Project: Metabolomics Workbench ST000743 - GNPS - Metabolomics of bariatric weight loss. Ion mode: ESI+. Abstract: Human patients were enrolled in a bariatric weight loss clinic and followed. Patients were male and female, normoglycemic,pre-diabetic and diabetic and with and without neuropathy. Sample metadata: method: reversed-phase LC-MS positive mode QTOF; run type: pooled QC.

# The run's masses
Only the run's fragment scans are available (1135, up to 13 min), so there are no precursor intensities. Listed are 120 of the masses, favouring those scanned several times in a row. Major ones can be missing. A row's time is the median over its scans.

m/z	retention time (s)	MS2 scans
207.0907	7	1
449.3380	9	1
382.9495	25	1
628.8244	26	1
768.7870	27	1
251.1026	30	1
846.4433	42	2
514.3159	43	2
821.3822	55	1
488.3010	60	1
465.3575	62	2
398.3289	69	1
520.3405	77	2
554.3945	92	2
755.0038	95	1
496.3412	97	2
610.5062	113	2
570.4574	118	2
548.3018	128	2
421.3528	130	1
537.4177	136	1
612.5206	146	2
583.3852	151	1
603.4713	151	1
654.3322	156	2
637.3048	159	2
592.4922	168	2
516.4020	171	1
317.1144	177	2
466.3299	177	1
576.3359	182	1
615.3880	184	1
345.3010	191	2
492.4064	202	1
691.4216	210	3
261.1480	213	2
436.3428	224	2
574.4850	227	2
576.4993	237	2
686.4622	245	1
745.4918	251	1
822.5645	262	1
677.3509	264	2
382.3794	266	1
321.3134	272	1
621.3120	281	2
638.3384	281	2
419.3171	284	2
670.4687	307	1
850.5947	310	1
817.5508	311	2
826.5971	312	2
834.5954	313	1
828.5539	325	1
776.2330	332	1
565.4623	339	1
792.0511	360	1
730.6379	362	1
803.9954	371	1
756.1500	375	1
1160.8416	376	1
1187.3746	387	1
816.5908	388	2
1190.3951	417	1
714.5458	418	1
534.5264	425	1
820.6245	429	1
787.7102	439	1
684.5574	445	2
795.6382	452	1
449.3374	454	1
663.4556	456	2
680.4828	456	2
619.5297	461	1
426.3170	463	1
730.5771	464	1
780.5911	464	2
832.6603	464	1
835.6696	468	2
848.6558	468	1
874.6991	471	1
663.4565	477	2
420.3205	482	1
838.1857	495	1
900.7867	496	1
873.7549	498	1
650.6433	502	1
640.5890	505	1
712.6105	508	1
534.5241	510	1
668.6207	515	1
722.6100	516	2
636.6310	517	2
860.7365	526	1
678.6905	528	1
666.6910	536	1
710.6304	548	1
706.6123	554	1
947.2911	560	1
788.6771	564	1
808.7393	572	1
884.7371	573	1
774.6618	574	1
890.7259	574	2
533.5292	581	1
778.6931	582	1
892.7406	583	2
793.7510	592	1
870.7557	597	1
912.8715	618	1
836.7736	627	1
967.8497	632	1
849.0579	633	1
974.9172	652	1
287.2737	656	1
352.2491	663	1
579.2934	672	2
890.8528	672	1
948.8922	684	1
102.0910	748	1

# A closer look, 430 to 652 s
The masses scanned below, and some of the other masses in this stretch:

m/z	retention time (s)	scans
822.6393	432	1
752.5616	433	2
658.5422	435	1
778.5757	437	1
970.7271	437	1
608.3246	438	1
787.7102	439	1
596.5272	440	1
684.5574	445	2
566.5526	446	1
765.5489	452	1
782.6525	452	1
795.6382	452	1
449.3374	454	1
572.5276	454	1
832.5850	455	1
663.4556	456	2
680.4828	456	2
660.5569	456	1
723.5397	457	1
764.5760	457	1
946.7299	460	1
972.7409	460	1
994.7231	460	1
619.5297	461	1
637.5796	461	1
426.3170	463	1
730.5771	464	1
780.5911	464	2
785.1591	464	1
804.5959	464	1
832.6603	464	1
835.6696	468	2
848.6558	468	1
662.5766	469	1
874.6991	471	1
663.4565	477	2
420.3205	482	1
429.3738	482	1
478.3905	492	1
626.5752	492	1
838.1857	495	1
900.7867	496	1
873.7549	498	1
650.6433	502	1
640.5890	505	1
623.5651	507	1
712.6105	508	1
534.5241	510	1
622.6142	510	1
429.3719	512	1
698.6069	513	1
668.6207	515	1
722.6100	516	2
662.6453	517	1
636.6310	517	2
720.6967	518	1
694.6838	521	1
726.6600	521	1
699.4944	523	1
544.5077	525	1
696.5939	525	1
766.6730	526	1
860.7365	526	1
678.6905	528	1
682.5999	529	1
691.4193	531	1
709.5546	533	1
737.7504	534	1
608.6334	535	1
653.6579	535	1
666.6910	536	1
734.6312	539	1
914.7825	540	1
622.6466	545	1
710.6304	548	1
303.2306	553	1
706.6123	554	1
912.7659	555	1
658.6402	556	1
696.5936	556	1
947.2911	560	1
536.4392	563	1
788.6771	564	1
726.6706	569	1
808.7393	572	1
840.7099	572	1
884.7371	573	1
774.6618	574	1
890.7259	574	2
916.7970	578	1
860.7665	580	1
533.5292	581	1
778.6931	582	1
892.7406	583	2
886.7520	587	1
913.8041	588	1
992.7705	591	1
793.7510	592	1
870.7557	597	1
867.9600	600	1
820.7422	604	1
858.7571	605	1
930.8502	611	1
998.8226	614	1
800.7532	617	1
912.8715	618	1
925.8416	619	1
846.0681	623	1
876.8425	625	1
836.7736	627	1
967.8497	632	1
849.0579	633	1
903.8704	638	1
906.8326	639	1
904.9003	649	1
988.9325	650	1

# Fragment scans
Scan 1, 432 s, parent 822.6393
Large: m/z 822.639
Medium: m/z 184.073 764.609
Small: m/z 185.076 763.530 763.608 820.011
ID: Level 3: PC O-40:5 | C48H88NO7P | [M+H]+.
Peak formulas, by exact mass:
m/z 184.073 C5H15NO4P+
m/z 764.609 C46H85O6P+•
m/z 822.639 C48H89NO7P+ precursor

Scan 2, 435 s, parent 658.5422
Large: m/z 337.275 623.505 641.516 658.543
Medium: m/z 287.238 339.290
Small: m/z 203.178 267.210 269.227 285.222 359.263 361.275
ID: Level 3: DG 38:6 | C41H68O5 | [M+NH4]+.
Peak formulas, by exact mass:
m/z 203.178 C15H23+
m/z 269.227 C20H29+
m/z 285.222 C20H29O+
m/z 287.238 C20H31O+
m/z 337.275 C21H37O3+
m/z 339.290 C21H39O3+
m/z 361.275 C23H37O3+
m/z 623.505 C41H67O4+ loss of H2O + NH3
m/z 641.516 C41H69O5+ loss of NH3
m/z 658.543 C41H72NO5+ precursor

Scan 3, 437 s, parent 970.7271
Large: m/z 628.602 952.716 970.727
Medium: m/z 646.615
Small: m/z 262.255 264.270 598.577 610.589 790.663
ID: Best formula C54H99NO13 as [M+H]+; not identified further.
Peak formulas, by exact mass:
m/z 264.270 C18H34N+
m/z 628.602 C42H78NO2+
m/z 646.615 C42H80NO3+
m/z 970.727 C54H100NO13+ precursor

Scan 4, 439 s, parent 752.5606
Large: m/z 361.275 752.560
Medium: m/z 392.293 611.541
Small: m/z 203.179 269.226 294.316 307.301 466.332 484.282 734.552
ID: [M+H]+ of PE O-38:5, C43H78NO7P.
Peak formulas, by exact mass:
m/z 203.179 C15H23+
m/z 294.316 C20H40N+
m/z 307.301 C21H39O+
m/z 361.275 C23H37O3+
m/z 484.282 C25H43NO6P+
m/z 611.541 C41H71O3+ loss of C2H8NO4P
m/z 734.552 C43H77NO6P+ loss of H2O
m/z 752.560 C43H79NO7P+ precursor

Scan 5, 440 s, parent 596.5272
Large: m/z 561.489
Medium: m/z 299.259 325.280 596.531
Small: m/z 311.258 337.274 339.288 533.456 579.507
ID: Ion formula C36H70NO5+; adduct and structure open. Likely class: Glycerolipids.
Peak formulas, by exact mass:
m/z 299.259 C18H35O3+
m/z 311.258 C19H35O3+
m/z 337.274 C21H37O3+
m/z 339.288 C21H39O3+
m/z 561.489 C36H65O4+ loss of H2O + NH3
m/z 596.531 C36H70NO5+ precursor

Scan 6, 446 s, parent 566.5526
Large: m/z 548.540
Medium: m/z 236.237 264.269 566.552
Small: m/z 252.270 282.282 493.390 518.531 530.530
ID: Likely formula C36H71NO3 ([M+H]+, ion C36H72NO3+). Likely class: Sphingolipids.
Peak formulas, by exact mass:
m/z 236.237 C16H30N+
m/z 264.269 C18H34N+
m/z 530.530 C36H68NO+ loss of 2 H2O
m/z 548.540 C36H70NO2+ loss of H2O
m/z 566.552 C36H72NO3+ precursor

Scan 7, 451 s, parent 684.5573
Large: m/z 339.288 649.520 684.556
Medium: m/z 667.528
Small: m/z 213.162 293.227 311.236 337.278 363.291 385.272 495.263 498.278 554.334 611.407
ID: Lipid: DG 18:1_22:6 (C43H70O5, [M+NH4]+). Double-bond positions are not determined.
Peak formulas, by exact mass:
m/z 293.227 C22H29+
m/z 311.236 C22H31O+
m/z 339.288 C21H39O3+
m/z 385.272 C25H37O3+
m/z 649.520 C43H69O4+ loss of H2O + NH3
m/z 667.528 C43H71O5+ loss of NH3
m/z 684.556 C43H74NO5+ precursor

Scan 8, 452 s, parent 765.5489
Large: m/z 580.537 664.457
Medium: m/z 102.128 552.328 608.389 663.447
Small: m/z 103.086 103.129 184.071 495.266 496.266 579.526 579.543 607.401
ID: Low-mass fragments fit 103.086 C4H11N2O+, 102.128 C6H16N+.

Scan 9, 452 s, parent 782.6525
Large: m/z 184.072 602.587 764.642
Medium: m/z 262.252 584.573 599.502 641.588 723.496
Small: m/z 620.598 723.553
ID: Precursor loses H2O to 764.642, C6H12O6 to 602.587.

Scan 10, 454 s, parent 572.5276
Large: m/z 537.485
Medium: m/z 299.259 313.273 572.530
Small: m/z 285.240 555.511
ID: DG 15:0_16:0, C34H66O5, [M+NH4]+; diacylglycerol by its class-specific fragments. Branching and the place of the chain on the backbone are not determined.
Peak formulas, by exact mass:
m/z 299.259 C18H35O3+
m/z 313.273 C19H37O3+
m/z 537.485 C34H65O4+ loss of H2O + NH3
m/z 572.530 C34H70NO5+ precursor

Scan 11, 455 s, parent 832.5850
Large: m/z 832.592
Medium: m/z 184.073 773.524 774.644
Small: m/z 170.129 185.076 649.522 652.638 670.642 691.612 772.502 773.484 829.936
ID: [M+H]+ of PC 40:7, C48H82NO8P (rule-based lipid annotation). Only the total of carbons and double bonds is known.
Peak formulas, by exact mass:
m/z 184.073 C5H15NO4P+
m/z 652.638 C45H82NO+ loss of C3HO7P
m/z 832.592 C48H83NO8P+ precursor

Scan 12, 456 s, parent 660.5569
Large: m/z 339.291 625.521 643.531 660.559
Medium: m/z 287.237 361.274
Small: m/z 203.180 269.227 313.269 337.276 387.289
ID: The fragments point to diacylglycerol: DG 18:1_20:4, C41H70O5, [M+NH4]+. Chain lengths come from the fragments; sn-positions and double-bond positions are open.
Peak formulas, by exact mass:
m/z 203.180 C15H23+
m/z 269.227 C20H29+
m/z 287.237 C20H31O+
m/z 339.291 C21H39O3+
m/z 361.274 C23H37O3+
m/z 625.521 C41H69O4+ loss of H2O + NH3
m/z 643.531 C41H71O5+ loss of NH3
m/z 660.559 C41H74NO5+ precursor

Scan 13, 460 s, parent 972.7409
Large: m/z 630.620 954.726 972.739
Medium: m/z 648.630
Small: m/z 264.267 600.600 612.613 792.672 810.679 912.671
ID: C54H101NO13, seen as [M+H]+: Hex2Cer 18:1;O2/24:1.
Peak formulas, by exact mass:
m/z 630.620 C42H80NO2+
m/z 810.679 C48H92NO8+ loss of C6H10O5
m/z 954.726 C54H100NO12+ loss of H2O
m/z 972.739 C54H102NO13+ precursor

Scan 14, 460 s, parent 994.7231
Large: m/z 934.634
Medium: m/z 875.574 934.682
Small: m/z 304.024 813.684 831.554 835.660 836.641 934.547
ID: Comes out with scan 13, and together they fit one molecule, C54H101NO13, as [M+H]+ there and [M+Na]+ here. Tentatively the lipid Hex2Cer 42:2;O2 (C54H101NO13, [M+Na]+). Another ion of the same compound would help confirm this.
Peak formulas, by exact mass:
m/z 835.660 C48H92NaO9+ loss of C6H9NO4

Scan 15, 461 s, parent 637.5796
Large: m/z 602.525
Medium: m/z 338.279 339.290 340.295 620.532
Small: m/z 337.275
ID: Ion formula C40H77O5+; adduct and structure open.

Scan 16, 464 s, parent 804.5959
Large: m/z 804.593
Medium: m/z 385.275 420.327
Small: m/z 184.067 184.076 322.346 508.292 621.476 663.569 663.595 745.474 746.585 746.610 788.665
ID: Ion formula C47H83NO7P+; adduct and structure open. Likely class: Glycerophospholipids.
Peak formulas, by exact mass:
m/z 184.076 C12H10NO+
m/z 322.346 C22H44N+
m/z 385.275 C25H37O3+
m/z 420.327 C29H42NO+
m/z 746.585 C45H81NO5P+ loss of C2H2O2
m/z 804.593 C47H83NO7P+ precursor

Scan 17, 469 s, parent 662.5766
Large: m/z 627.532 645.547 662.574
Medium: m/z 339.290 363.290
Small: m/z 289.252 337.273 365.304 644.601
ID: [M+NH4]+ of DG 18:1_20:3, C41H72O5 (rule-based lipid annotation). Chain lengths come from the fragments; sn-positions and double-bond positions are open.
Peak formulas, by exact mass:
m/z 289.252 C20H33O+
m/z 337.273 C21H37O3+
m/z 339.290 C21H39O3+
m/z 363.290 C23H39O3+
m/z 365.304 C23H41O3+
m/z 627.532 C41H71O4+ loss of H2O + NH3
m/z 645.547 C41H73O5+ loss of NH3
m/z 662.574 C41H76NO5+ precursor

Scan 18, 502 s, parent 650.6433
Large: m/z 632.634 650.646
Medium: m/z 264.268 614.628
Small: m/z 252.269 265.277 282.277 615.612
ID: Tentatively the lipid Cer 42:1;O2 (C42H83NO3, [M+H]+).
Peak formulas, by exact mass:
m/z 264.268 C18H34N+
m/z 632.634 C42H82NO2+ loss of H2O
m/z 650.646 C42H84NO3+ precursor

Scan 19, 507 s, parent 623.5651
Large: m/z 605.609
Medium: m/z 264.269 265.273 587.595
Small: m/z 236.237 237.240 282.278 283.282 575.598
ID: Ion formula C39H75O5+; adduct and structure open. Some main peaks are unassigned, so the spectrum may be mixed.

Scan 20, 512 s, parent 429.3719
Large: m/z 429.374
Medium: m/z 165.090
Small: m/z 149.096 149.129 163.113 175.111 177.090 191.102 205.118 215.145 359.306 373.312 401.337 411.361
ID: Ion formula C29H49O2+; adduct and structure open. This scan alone may not settle the call.

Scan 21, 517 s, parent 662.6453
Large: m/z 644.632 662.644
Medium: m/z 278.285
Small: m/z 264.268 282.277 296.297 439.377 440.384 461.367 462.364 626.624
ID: Tentatively the lipid Cer 43:2;O2 (C43H83NO3, [M+H]+).
Peak formulas, by exact mass:
m/z 264.268 C18H34N+
m/z 278.285 C19H36N+
m/z 626.624 C43H80NO+ loss of 2 H2O
m/z 644.632 C43H82NO2+ loss of H2O
m/z 662.644 C43H84NO3+ precursor

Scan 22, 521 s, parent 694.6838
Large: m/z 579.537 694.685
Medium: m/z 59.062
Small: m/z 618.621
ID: Likely inorganic or metal-containing ion.

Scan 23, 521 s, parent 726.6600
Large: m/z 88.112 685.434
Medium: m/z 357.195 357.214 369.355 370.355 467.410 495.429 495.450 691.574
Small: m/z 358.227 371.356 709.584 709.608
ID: Best ion formula, uncertain: C44H88NO6+. This scan alone may not settle the call.

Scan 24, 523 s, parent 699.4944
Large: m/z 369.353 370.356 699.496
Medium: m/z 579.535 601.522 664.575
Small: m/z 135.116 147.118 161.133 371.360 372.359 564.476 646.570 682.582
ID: Likely the lipid PA 34:0 (C37H73O8P, [M+Na]+).
Peak formulas, by exact mass:
m/z 369.353 C27H45+
m/z 579.535 C35H72NaO4+ loss of C2HO4P
m/z 699.496 C37H73NaO8P+ precursor

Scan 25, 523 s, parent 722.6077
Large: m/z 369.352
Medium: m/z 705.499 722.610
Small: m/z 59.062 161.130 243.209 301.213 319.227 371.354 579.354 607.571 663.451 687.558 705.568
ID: Likely the lipid CE 20:4;O2 (C47H76O4, [M+NH4]+).
Peak formulas, by exact mass:
m/z 369.352 C27H45+
m/z 722.610 C47H80NO4+ precursor

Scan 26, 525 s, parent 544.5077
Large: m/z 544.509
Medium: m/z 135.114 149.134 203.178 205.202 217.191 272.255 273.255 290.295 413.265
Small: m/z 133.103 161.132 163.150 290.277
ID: Low-mass fragments fit 161.132 C12H17+.

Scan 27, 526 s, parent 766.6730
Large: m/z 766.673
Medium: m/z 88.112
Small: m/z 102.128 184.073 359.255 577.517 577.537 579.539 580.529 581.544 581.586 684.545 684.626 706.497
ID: Low-mass fragments fit 102.128 C6H16N+, 88.112 C5H14N+.

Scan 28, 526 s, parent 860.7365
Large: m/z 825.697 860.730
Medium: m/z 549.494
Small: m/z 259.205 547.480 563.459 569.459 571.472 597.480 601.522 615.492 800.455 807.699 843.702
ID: Likely formula C53H94O7 ([M+NH4]+, ion C53H98NO7+). Likely class: Glycerolipids.
Peak formulas, by exact mass:
m/z 571.472 C37H63O4+
m/z 601.522 C39H69O4+
m/z 825.697 C53H93O6+ loss of H2O + NH3
m/z 860.730 C53H98NO7+ precursor

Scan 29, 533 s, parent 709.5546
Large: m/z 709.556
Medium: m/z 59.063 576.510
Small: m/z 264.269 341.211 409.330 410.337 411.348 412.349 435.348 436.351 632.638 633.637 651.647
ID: Best ion formula, uncertain: C47H74NaO3+. Another ion of the same compound would help confirm this.

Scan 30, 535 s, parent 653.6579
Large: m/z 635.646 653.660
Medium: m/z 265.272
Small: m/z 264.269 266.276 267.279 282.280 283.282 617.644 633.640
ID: Candidate ion formulas, none certain: C41H85N2O3+ 0.85; C46H85O+ 0.15. If right, neutral C41H84N2O3, [M+H]+. Assuming C41H85N2O3+: assigned product ions: 635.646 C41H83N2O2+, 264.269 C18H34N+. Precursor loses H2O to 635.646.

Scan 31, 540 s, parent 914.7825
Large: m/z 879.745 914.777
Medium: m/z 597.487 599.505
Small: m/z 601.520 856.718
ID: Best ion formula, uncertain: C57H104NO7+.
Peak formulas, by exact mass:
m/z 597.487 C39H65O4+
m/z 599.505 C39H67O4+
m/z 601.520 C39H69O4+
m/z 879.745 C57H99O6+ loss of H2O + NH3
m/z 914.777 C57H104NO7+ precursor

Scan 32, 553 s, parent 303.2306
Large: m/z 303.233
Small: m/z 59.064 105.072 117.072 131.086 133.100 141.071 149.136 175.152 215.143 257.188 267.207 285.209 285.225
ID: Precursor loses C2H6O to 257.188. Low-mass fragments fit 131.086 C10H11+.

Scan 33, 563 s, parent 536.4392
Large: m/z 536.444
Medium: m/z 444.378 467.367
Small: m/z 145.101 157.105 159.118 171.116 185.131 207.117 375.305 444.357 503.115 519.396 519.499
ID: Low-mass fragments fit 171.116 C13H15+, 145.101 C11H13+.

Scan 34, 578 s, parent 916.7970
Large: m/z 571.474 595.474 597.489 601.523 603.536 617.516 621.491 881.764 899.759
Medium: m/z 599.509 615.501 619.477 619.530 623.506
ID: Likely formula C57H102O7 ([M+NH4]+, ion C57H106NO7+).

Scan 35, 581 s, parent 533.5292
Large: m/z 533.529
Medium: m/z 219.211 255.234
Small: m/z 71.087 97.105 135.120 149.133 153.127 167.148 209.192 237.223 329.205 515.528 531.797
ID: Low-mass fragments fit 149.133 C11H17+.

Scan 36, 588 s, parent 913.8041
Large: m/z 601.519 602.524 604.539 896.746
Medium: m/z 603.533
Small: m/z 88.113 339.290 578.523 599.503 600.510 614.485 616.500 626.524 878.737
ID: Best ion formula, uncertain: C58H106NO6+.

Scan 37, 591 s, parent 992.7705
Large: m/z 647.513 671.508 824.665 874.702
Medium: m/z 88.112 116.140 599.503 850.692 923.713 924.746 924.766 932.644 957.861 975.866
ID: Best ion formula, uncertain: C65H102NO6+. Likely class: Glycerolipids.
Peak formulas, by exact mass:
m/z 599.503 C39H67O4+
m/z 647.513 C39H69NO6+•
m/z 824.665 C56H88O4+•
m/z 850.692 C54H92NO6+ loss of C11H10
m/z 923.713 C61H95O6+ loss of C4H7N
m/z 924.746 C61H98NO5+ loss of C4H4O

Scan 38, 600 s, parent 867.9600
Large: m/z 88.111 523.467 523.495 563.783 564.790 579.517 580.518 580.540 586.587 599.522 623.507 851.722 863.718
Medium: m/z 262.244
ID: Low-mass fragments fit 88.111 C5H14N+.

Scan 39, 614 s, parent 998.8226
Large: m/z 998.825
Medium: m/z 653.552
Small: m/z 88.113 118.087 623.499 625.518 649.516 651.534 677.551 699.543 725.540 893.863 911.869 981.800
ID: Low-mass fragments fit 118.087 C5H12NO2+.

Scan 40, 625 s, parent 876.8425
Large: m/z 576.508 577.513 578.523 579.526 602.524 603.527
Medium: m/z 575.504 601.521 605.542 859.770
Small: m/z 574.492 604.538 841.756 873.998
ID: Best ion formula, uncertain: C56H110NO5+. Another ion of the same compound would help confirm this.

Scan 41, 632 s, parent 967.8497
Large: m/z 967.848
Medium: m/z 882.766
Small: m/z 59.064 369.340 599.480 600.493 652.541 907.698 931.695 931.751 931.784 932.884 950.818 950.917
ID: Best ion formula, uncertain: C61H111N2O6+. Another ion of the same compound would help confirm this.
Peak formulas, by exact mass:
m/z 950.818 C61H108NO6+ loss of NH3
m/z 967.848 C61H111N2O6+ precursor

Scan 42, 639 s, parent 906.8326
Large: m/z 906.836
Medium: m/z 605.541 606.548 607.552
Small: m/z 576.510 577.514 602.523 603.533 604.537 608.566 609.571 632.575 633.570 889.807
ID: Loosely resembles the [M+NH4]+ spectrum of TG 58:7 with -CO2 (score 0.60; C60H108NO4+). Precursor loses NH3 to 889.807.

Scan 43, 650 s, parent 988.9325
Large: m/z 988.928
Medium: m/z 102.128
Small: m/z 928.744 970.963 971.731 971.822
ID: Best ion formula, uncertain: C63H122NO6+. This scan alone may not settle the call.

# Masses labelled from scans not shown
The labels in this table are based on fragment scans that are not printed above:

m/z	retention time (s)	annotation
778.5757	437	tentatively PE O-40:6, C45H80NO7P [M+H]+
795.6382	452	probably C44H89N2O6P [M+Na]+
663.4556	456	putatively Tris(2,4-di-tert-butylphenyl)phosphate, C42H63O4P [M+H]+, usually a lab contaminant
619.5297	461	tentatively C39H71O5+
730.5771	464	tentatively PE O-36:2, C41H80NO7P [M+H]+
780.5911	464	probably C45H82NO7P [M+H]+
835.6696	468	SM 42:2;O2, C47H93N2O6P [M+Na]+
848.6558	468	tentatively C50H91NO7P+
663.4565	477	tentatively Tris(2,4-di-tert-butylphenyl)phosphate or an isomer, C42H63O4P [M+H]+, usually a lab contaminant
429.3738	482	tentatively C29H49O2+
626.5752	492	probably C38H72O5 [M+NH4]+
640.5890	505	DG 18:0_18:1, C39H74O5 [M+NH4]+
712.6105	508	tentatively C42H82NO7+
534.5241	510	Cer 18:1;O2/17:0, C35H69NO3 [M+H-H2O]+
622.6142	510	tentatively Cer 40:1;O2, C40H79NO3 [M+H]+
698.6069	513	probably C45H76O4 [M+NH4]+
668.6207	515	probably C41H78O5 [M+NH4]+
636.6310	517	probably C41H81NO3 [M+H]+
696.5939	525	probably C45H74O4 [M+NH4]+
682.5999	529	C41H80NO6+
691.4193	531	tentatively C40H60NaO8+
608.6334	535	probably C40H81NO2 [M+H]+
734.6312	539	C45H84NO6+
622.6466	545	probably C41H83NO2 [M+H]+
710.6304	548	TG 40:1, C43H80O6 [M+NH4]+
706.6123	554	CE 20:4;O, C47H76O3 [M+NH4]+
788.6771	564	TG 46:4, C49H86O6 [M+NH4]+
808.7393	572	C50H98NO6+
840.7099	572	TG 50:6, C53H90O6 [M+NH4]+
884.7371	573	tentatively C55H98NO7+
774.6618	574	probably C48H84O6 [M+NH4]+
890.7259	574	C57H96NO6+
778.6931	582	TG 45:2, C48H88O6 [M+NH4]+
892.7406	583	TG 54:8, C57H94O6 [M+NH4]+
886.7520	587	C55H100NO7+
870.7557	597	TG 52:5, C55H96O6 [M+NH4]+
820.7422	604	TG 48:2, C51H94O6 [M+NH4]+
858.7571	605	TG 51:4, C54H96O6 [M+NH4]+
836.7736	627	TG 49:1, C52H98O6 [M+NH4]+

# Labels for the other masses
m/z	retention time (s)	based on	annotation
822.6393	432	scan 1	PC O-40:5, C48H88NO7P [M+H]+
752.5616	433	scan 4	PE O-38:5, C43H78NO7P [M+H]+
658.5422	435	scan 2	DG 38:6, C41H68O5 [M+NH4]+
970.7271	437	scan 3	probably C54H99NO13 [M+H]+
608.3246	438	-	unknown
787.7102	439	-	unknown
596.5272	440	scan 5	C36H70NO5+
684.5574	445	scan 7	DG 18:1_22:6, C43H70O5 [M+NH4]+
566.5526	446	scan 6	probably C36H71NO3 [M+H]+
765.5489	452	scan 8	unknown
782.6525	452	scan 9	unknown
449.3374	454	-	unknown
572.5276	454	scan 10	DG 15:0_16:0, C34H66O5 [M+NH4]+
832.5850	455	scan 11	PC 40:7, C48H82NO8P [M+H]+
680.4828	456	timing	probably [M+NH4]+ of the molecule that gives 663.4556 (putatively Tris(2,4-di-tert-butylphenyl)phosphate), usually a lab contaminant
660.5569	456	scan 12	DG 18:1_20:4, C41H70O5 [M+NH4]+
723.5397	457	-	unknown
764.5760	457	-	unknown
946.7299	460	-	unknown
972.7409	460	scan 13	putatively Hex2Cer 18:1;O2/24:1, C54H101NO13 [M+H]+
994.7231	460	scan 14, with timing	probably [M+Na]+ of the molecule that gives 972.7409 (putatively Hex2Cer 18:1;O2/24:1)
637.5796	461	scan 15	probably C40H77O5+
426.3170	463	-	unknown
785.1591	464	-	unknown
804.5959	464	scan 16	C47H83NO7P+
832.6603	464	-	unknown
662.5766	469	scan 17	DG 18:1_20:3, C41H72O5 [M+NH4]+
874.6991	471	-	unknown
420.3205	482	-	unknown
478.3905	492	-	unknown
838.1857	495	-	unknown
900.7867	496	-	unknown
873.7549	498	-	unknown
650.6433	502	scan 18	tentatively Cer 42:1;O2, C42H83NO3 [M+H]+
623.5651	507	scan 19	probably C39H75O5+ (the spectrum may be mixed)
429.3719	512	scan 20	probably C29H49O2+
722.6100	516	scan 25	likely CE 20:4;O2, C47H76O4 [M+NH4]+
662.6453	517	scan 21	tentatively Cer 43:2;O2, C43H83NO3 [M+H]+
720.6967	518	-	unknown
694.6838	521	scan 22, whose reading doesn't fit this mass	unknown
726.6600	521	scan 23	tentatively C44H88NO6+
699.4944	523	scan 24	likely PA 34:0, C37H73O8P [M+Na]+
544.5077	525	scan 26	unknown
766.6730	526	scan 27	unknown
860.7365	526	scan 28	probably C53H94O7 [M+NH4]+
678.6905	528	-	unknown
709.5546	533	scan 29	tentatively C47H74NaO3+
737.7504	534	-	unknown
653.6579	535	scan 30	unknown
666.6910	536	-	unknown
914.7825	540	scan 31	tentatively C57H104NO7+
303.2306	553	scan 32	unknown
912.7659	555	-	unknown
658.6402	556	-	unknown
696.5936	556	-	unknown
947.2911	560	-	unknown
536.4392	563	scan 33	unknown
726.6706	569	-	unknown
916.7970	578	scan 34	probably C57H102O7 [M+NH4]+
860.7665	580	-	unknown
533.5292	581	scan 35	unknown
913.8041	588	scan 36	perhaps an isotope peak of C58H106NO6+
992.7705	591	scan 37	tentatively C65H102NO6+
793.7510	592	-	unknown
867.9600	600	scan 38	unknown
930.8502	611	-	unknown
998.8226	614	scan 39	unknown
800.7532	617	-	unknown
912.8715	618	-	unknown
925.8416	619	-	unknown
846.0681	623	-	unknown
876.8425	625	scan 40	tentatively C56H110NO5+
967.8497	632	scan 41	tentatively C61H111N2O6+
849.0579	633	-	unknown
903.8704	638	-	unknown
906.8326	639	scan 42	unknown
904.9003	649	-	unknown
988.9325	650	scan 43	tentatively C63H122NO6+

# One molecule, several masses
- At 456 s, 2 masses probably come from one molecule, putatively Tris(2,4-di-tert-butylphenyl)phosphate (C42H63O4P), usually a lab contaminant: 663.4556 [M+H]+ and 680.4828 [M+NH4]+.
- At 460 s, 2 masses probably come from one molecule, putatively Hex2Cer 18:1;O2/24:1 (C54H101NO13): 972.7409 [M+H]+ and 994.7231 [M+Na]+.